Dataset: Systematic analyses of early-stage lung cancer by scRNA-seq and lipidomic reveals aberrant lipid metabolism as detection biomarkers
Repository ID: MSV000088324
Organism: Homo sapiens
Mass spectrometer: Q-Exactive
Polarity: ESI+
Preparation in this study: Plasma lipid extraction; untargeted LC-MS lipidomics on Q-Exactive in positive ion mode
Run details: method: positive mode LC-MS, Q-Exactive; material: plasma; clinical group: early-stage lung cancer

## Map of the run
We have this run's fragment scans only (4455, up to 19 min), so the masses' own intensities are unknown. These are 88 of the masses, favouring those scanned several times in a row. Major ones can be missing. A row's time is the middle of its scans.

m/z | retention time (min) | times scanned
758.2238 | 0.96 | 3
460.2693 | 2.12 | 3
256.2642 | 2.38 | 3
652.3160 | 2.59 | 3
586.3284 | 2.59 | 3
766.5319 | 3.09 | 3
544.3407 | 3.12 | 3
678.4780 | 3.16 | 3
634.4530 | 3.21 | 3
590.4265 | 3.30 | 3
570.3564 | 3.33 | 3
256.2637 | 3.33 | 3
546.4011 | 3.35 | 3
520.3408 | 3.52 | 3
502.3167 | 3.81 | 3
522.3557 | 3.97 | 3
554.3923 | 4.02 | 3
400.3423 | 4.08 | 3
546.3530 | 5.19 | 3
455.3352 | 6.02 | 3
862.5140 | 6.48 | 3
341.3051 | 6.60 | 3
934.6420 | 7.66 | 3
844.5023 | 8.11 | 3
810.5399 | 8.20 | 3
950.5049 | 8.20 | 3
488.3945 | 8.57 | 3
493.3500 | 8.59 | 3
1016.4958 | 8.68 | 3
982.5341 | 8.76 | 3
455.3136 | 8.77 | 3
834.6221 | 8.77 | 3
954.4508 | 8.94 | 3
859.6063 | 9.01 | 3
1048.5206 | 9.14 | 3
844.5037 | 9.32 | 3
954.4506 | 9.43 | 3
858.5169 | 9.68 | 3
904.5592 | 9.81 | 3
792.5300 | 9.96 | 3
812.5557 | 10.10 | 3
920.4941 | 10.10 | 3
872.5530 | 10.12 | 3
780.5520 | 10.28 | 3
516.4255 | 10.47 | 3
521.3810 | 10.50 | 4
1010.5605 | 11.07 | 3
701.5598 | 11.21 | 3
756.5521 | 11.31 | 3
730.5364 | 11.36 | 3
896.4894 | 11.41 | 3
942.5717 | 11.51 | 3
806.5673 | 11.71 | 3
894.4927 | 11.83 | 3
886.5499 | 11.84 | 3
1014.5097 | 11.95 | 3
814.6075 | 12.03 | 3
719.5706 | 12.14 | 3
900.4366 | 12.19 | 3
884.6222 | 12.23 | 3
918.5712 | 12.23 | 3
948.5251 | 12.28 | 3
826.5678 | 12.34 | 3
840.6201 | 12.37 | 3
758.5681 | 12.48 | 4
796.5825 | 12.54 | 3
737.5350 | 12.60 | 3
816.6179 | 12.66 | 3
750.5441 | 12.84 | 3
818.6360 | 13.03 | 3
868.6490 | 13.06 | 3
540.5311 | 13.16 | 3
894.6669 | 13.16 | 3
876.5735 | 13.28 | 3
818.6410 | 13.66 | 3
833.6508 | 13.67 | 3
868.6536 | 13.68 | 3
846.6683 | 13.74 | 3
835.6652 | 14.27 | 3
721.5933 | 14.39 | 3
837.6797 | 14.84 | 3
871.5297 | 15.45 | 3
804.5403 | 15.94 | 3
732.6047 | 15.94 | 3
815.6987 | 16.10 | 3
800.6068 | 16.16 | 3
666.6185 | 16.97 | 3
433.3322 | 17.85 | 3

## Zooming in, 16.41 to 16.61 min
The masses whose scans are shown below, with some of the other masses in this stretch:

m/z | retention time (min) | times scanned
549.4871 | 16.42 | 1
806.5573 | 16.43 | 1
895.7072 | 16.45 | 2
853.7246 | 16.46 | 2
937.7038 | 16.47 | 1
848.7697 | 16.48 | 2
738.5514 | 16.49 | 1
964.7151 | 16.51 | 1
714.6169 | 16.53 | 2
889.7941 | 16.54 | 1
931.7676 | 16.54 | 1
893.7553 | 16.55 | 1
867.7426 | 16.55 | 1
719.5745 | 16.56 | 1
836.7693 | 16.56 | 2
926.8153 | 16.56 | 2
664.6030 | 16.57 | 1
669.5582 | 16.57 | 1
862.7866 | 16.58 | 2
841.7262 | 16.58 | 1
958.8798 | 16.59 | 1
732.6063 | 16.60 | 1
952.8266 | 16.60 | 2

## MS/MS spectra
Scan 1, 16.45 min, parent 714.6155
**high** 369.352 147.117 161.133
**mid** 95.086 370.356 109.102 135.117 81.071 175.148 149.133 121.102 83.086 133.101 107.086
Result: Fragments are those of a cholesteryl ester. Mass fits CE 22:6, C49H76O2, as [M+NH4]+.
Peaks:
369.352: C27H45+
175.148: C13H19+
161.133: C12H17+
149.133: C11H17+
147.117: C11H15+
135.117: C10H15+
133.101: C10H13+
121.102: C9H13+
109.102: C8H13+
107.086: C8H11+
95.086: C7H11+
83.086: C6H11+
81.071: C6H9+

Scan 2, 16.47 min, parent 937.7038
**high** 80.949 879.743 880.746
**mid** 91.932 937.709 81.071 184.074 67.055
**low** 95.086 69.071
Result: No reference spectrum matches. No confident formula. Small ions: 81.071 C6H9+, 67.055 C5H7+.

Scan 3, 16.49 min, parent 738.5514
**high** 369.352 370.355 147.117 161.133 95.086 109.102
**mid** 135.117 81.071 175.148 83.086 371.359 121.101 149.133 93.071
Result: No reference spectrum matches. No confident formula. Small ions: 109.102 C8H13+, 95.086 C7H11+, 93.071 C7H9+, 83.086 C6H11+, 81.071 C6H9+.

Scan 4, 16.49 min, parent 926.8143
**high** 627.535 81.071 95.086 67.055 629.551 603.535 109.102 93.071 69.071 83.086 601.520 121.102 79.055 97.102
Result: Lipid: TG 56:5 (C59H104O6, [M+NH4]+).
Peaks:
629.551: C41H73O4+
627.535: C41H71O4+
603.535: C39H71O4+
601.520: C39H69O4+
121.102: C9H13+
109.102: C8H13+
97.102: C7H13+
95.086: C7H11+
93.071: C7H9+
83.086: C6H11+
81.071: C6H9+
79.055: C6H7+
69.071: C5H9+
67.055: C5H7+

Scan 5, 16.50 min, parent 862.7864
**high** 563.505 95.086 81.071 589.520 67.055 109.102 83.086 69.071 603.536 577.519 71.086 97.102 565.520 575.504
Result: Lipid: TG 51:2 (C54H100O6, [M+NH4]+). Sum composition; the individual chains are not resolved.
Peaks:
603.536: C39H71O4+
589.520: C38H69O4+
577.519: C37H69O4+
575.504: C37H67O4+
565.520: C36H69O4+
563.505: C36H67O4+
109.102: C8H13+
97.102: C7H13+
95.086: C7H11+
83.086: C6H11+
81.071: C6H9+
71.086: C5H11+
69.071: C5H9+
67.055: C5H7+

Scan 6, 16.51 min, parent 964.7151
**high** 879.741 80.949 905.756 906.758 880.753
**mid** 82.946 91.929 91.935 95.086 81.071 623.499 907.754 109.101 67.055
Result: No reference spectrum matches. No confident formula. Small ions: 95.086 C7H11+, 81.071 C6H9+, 67.055 C5H7+.

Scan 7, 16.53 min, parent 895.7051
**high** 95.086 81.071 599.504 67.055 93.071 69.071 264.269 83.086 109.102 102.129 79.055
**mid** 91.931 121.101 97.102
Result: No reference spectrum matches. No confident formula. Small ions: 109.102 C8H13+, 102.129 C6H16N+, 97.102 C7H13+, 95.086 C7H11+, 93.071 C7H9+, 83.086 C6H11+, 81.071 C6H9+, 79.055 C6H7+, 69.071 C5H9+, 67.055 C5H7+.

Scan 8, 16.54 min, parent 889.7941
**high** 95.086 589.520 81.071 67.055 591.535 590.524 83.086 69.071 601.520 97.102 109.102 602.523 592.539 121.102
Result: Best ion formula, uncertain: C55H105N2O6+. Another ion of the same compound would help confirm this.
Peaks:
121.102: C9H13+
109.102: C8H13+
97.102: C7H13+
95.086: C7H11+
83.086: C6H11+
81.071: C6H9+
69.071: C5H9+
67.055: C5H7+

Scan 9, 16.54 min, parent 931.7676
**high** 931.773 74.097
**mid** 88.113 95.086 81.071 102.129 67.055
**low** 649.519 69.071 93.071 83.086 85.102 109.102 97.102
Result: Elutes with scan 4, and together they fit one molecule, C59H104O6, as [M+NH4]+ there and [M+Na]+ here. That would make the ion C59H104NaO6+.

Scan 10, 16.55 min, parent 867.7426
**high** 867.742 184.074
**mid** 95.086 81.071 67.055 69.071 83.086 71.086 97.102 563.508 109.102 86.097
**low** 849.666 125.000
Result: Elutes with scan 5, and the two masses fit one molecule, C54H100O6, as [M+NH4]+ there and [M+Na]+ here. Going by this scan only: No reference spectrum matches. No confident formula. Small ions: 109.102 C8H13+, 97.102 C7H13+, 95.086 C7H11+, 86.097 C5H12N+, 83.086 C6H11+, 81.071 C6H9+, 71.086 C5H11+, 69.071 C5H9+, 67.055 C5H7+.

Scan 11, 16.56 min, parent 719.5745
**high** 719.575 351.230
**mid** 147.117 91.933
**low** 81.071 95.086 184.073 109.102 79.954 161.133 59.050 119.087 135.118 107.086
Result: Appears at about the same time as scan 1, and together they fit one molecule, C49H76O2, as [M+NH4]+ there and [M+Na]+ here. Probably CE 22:6, C49H76O2, as [M+Na]+.
Peaks:
719.575: C49H76NaO2+ precursor
161.133: C12H17+
147.117: C11H15+
135.118: C10H15+
119.087: C9H11+
109.102: C8H13+
107.086: C8H11+
95.086: C7H11+
81.071: C6H9+
59.050: C3H7O+

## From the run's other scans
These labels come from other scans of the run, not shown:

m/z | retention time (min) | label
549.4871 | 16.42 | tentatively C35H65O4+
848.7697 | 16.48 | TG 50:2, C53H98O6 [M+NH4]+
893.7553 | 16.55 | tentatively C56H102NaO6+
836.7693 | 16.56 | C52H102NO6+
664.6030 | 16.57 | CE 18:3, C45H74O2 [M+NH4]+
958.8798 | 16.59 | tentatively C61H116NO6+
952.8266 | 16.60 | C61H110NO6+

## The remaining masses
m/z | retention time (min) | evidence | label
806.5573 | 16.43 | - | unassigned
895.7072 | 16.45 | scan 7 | unassigned
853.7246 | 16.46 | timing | probably [M+Na]+ of the molecule that gives 848.7697 (TG 50:2)
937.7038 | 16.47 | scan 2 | unassigned
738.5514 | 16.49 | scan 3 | unassigned
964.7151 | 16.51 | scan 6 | unassigned
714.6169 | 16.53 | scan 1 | CE 22:6, C49H76O2 [M+NH4]+
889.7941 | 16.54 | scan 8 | tentatively C55H105N2O6+
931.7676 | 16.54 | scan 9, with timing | probably [M+Na]+ of the molecule that gives 926.8153 (TG 56:5)
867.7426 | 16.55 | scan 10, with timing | probably [M+Na]+ of the molecule that gives 862.7866 (TG 51:2)
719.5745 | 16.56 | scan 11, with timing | probably [M+Na]+ of the molecule that gives 714.6169 (CE 22:6)
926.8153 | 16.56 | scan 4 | TG 56:5, C59H104O6 [M+NH4]+
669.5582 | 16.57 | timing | probably [M+Na]+ of the molecule that gives 664.6030 (CE 18:3)
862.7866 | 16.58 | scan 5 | TG 51:2, C54H100O6 [M+NH4]+
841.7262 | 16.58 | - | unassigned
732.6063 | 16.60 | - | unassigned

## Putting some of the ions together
- At 16.48 min, 2 masses probably come from one molecule, TG 50:2 (C53H98O6): 848.7697 [M+NH4]+ and 853.7246 [M+Na]+.
- At 16.53 min, 2 masses probably come from one molecule, CE 22:6 (C49H76O2): 714.6169 [M+NH4]+ and 719.5745 [M+Na]+.
- At 16.56 min, 2 masses probably come from one molecule, TG 56:5 (C59H104O6): 926.8153 [M+NH4]+ and 931.7676 [M+Na]+.
- At 16.57 min, 2 masses probably come from one molecule, CE 18:3 (C45H74O2): 664.6030 [M+NH4]+ and 669.5582 [M+Na]+.
- At 16.58 min, 2 masses probably come from one molecule, TG 51:2 (C54H100O6): 862.7866 [M+NH4]+ and 867.7426 [M+Na]+.